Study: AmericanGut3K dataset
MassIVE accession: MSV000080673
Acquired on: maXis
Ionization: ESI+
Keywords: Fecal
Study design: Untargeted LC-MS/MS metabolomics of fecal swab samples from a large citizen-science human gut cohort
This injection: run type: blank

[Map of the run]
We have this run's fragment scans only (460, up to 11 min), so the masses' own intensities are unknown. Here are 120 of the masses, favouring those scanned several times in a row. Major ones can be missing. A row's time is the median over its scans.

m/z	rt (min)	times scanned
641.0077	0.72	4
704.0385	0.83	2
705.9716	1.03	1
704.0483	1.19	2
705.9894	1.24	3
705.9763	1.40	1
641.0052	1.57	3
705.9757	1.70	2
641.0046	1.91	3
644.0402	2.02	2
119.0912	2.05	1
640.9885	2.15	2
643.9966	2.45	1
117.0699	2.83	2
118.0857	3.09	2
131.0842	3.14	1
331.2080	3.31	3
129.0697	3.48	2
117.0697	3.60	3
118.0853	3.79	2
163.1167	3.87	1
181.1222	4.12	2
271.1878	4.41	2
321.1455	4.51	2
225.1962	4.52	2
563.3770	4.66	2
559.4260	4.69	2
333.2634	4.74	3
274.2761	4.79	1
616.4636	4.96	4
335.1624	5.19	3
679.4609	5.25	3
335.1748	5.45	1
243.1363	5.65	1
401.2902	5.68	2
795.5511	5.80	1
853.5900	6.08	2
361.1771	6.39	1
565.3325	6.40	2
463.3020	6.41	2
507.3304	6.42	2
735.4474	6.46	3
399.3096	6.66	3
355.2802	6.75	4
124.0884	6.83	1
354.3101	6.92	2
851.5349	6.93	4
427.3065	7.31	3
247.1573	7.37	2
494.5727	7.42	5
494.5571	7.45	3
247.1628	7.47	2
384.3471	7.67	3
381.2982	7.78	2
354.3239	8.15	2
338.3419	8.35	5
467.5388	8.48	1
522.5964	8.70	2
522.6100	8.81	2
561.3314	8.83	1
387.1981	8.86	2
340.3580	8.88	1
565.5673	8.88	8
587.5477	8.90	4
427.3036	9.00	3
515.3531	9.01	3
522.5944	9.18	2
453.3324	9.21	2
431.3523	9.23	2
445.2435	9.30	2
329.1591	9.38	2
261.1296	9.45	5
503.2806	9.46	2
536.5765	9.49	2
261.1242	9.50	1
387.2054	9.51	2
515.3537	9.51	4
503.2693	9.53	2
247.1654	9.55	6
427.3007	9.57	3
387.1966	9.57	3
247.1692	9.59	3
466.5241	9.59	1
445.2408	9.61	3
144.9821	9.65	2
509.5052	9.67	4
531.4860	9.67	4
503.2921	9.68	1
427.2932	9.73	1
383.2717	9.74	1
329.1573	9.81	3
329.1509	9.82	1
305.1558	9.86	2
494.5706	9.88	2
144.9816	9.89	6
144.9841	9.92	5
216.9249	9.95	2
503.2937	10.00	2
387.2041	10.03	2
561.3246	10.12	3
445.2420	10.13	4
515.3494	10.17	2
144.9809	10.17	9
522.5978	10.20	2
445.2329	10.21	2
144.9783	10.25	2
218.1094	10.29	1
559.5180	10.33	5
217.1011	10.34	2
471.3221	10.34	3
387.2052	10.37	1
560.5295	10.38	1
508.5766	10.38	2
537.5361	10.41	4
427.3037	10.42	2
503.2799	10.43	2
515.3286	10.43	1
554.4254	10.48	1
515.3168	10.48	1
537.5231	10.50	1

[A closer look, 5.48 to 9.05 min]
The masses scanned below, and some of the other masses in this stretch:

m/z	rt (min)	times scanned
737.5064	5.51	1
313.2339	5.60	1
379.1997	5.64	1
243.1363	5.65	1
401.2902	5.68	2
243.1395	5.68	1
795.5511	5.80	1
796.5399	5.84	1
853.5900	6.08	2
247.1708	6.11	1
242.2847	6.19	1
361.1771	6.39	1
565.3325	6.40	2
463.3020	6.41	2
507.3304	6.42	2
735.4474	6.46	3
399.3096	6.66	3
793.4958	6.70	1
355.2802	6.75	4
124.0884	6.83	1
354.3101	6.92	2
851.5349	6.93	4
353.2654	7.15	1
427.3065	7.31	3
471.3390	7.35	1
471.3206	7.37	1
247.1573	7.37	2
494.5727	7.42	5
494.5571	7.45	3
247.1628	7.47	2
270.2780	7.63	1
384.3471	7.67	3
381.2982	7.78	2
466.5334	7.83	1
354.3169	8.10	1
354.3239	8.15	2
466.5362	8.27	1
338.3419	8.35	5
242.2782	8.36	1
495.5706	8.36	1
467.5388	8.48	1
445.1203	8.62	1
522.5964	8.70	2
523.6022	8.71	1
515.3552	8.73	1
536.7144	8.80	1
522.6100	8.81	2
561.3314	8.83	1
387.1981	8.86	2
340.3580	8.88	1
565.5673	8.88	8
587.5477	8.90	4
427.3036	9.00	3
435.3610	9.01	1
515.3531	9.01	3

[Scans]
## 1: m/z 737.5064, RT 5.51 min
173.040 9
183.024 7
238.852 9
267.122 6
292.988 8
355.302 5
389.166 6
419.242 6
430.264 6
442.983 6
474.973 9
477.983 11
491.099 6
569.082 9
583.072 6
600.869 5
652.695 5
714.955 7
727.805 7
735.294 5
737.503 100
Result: Best ion formula, uncertain: C36H74NaO13+. This ion alone may not settle the call.

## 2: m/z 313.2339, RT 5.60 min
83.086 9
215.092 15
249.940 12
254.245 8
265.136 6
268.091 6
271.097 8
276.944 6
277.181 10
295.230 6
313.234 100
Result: Best ion formula, uncertain: C16H34NaO4+. This ion alone may not settle the call.

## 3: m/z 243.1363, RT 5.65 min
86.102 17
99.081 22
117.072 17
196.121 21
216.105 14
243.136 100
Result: Best ion formula, uncertain: C14H20NaO2+. A better scan would help confirm this.

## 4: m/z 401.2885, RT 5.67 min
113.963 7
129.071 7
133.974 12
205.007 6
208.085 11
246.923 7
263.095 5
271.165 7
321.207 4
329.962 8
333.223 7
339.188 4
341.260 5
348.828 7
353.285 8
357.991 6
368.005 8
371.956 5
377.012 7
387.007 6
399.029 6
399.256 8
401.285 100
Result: Best ion formula, uncertain: C20H42NaO6+. This ion alone may not settle the call.

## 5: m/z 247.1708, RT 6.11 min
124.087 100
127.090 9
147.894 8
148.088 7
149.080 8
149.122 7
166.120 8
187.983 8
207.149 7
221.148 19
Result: Best ion formula, uncertain: C16H23O2+. A better scan would help confirm this. (p = 0.66)

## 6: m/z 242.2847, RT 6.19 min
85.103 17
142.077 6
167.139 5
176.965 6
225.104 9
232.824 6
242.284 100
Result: Best ion formula, uncertain: C16H36N+.

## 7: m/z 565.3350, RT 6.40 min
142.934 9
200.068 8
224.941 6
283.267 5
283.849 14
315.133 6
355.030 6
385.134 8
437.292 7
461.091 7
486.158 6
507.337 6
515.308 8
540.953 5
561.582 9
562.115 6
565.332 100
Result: Composition C29H50NaO9+; not identified further. This ion alone may not settle the call.

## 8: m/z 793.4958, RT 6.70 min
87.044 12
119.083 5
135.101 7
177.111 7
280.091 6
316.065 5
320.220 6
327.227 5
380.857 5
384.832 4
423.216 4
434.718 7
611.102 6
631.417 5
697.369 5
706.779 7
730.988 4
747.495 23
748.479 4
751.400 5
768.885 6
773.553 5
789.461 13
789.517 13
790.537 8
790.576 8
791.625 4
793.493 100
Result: Best ion formula, uncertain: C38H74NaO15+. This ion alone may not settle the call.

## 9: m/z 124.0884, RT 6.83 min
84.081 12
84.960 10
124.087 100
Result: Best ion formula, uncertain: C6H10N3+. (p = 0.67).
Fragment ions:
  124.087 precursor
  84.081 C5H10N+ (loss of CN2)

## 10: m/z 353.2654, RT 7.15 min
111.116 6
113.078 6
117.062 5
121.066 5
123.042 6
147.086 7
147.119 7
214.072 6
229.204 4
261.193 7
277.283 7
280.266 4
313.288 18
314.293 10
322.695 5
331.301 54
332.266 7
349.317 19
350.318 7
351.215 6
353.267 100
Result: Composition C19H38NaO4+; not identified further. This ion alone may not settle the call.

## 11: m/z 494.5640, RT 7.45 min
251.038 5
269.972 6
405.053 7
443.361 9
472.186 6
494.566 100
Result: Best ion formula, uncertain: C34H72N+. A better scan would help confirm this.

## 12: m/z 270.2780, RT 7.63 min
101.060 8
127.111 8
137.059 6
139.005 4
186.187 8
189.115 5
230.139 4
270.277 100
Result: Composition C17H36NO+; not identified further. A better scan would help confirm this.

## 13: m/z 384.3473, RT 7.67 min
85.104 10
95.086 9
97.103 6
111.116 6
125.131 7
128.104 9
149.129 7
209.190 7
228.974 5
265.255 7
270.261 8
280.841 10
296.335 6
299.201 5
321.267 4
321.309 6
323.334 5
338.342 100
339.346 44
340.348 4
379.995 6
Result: Ion C23H46NO3+, likely [M+H]+ of C23H45NO3; structure open. (p = 0.72).
Fragment ions:
  338.342 C22H44NO+ (loss of CH2O2)
  209.190 C14H25O+ (loss of C9H21NO2)
  125.131 C9H17+
  111.116 C8H15+
  95.086 C7H11+

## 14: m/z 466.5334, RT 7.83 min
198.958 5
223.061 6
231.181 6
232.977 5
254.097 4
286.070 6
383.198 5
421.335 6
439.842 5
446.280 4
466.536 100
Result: Best ion formula, uncertain: C32H68N+. A better scan would help confirm this.

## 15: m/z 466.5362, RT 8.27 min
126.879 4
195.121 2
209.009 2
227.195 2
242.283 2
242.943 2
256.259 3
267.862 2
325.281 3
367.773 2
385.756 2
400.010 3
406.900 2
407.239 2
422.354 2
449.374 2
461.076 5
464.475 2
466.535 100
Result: Best ion formula, uncertain: C32H68N+. A better scan would help confirm this.

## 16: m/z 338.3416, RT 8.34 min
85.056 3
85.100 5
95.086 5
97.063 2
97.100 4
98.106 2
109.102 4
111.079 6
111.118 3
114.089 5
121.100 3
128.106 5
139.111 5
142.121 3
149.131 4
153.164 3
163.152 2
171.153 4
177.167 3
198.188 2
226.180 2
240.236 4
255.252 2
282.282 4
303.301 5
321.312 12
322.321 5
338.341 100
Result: Composition C22H44NO+; not identified further. A better scan would help confirm this.

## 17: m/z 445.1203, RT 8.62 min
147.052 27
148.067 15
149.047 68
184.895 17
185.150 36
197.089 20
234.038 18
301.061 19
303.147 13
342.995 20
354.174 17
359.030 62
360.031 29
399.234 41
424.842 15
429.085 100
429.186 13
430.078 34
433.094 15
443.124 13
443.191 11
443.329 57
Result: Best ion formula, uncertain: C20H26KN2O5S+. A better scan would help confirm this.

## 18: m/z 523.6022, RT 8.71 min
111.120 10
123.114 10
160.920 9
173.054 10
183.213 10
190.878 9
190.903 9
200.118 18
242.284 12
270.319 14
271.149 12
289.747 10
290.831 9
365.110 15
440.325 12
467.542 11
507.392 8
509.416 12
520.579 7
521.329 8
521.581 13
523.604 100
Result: Best ion formula, uncertain: C36H76N+. What was isolated is the M+1 isotope of that ion.

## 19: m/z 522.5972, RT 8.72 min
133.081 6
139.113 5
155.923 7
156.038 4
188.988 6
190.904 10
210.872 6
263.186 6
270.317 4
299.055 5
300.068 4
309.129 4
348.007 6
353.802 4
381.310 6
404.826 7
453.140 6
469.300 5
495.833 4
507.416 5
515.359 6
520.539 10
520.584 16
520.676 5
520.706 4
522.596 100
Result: Composition C36H76N+; not identified further.

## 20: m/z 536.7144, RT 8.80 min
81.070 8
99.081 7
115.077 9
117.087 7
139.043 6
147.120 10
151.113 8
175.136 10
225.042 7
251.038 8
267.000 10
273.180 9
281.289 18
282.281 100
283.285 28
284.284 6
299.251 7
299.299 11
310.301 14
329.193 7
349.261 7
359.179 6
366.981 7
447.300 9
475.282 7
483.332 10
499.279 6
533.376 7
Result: Small ions: 99.081 C6H11O+, 81.070 C6H9+. No formula scored well. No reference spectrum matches.

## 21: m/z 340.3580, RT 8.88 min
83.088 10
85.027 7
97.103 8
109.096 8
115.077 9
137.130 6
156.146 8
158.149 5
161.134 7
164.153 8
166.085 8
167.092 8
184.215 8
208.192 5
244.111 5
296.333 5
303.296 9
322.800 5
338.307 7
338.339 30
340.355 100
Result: Best ion formula, uncertain: C22H46NO+. A better scan would help confirm this.

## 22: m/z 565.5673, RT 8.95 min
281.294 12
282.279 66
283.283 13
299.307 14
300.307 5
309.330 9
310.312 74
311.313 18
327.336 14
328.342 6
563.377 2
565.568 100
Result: Likely N-[2-(hexadecanoylamino)ethyl]octadecanamide, CCCCCCCCCCCCCCCCCC(=O)NCCNC(=O)CCCCCCCCCCCCCCC or a close isomer (C36H72N2O2, [M+H]+). (p = 0.73). Class: Fatty Acyls.
Fragment ions:
  565.568 precursor
  327.336 C20H43N2O+
  310.312 C20H40NO+
  282.279 C18H36NO+
  281.294 C18H37N2+

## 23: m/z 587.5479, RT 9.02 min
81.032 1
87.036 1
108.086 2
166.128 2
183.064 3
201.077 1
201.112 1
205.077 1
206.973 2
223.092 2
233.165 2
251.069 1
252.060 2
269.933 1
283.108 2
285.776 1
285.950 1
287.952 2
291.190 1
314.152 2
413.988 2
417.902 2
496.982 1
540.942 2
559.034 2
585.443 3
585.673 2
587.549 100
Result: Appears at about the same time as scan 22, and together they fit one molecule, C36H72N2O2, as [M+H]+ there and [M+Na]+ here. That would make the ion C36H72N2NaO2+.

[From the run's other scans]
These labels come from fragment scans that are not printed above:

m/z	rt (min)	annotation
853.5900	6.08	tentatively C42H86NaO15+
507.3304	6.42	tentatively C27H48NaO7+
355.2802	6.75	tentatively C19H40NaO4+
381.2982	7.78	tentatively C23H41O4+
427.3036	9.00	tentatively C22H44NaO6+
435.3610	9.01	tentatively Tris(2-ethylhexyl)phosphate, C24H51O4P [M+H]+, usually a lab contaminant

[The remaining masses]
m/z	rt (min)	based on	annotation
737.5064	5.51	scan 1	tentatively C36H74NaO13+
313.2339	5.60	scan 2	tentatively C16H34NaO4+
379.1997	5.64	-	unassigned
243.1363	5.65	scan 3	tentatively C14H20NaO2+
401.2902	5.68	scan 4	tentatively C20H42NaO6+
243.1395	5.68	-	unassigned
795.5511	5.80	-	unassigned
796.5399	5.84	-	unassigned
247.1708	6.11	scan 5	tentatively C16H23O2+
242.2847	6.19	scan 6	tentatively C16H36N+
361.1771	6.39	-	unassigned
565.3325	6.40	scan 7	probably C29H50NaO9+
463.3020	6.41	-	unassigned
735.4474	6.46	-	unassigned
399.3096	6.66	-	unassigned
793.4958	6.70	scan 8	tentatively C38H74NaO15+
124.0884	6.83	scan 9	tentatively C6H10N3+
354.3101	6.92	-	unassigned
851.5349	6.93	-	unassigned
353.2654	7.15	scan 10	probably C19H38NaO4+
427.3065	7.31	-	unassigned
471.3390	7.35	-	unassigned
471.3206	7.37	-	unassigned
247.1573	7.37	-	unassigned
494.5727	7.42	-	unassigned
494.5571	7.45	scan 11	tentatively C34H72N+
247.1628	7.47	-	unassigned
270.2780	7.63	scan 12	probably C17H36NO+
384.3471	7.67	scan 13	probably C23H45NO3 [M+H]+
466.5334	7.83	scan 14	tentatively C32H68N+
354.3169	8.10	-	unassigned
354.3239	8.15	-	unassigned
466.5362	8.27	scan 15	tentatively C32H68N+
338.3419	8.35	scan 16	probably C22H44NO+
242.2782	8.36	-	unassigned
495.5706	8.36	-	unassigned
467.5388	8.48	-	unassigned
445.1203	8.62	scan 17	tentatively C20H26KN2O5S+
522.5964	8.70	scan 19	probably C36H76N+
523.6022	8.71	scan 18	perhaps an isotope peak of C36H76N+
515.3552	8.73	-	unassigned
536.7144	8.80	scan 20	unassigned
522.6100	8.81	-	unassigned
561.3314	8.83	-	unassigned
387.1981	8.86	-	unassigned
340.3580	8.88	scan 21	tentatively C22H46NO+
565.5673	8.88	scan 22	likely N-[2-(hexadecanoylamino)ethyl]octadecanamide or an isomer, C36H72N2O2 [M+H]+, usually a lab contaminant
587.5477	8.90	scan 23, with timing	probably [M+Na]+ of the molecule that gives 565.5673 (likely N-[2-(hexadecanoylamino)ethyl]octadecanamide or an isomer), usually a lab contaminant
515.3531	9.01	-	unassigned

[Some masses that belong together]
- At 8.88 min, 2 masses probably come from one molecule, likely N-[2-(hexadecanoylamino)ethyl]octadecanamide or an isomer (C36H72N2O2), usually a lab contaminant: 565.5673 [M+H]+ and 587.5477 [M+Na]+.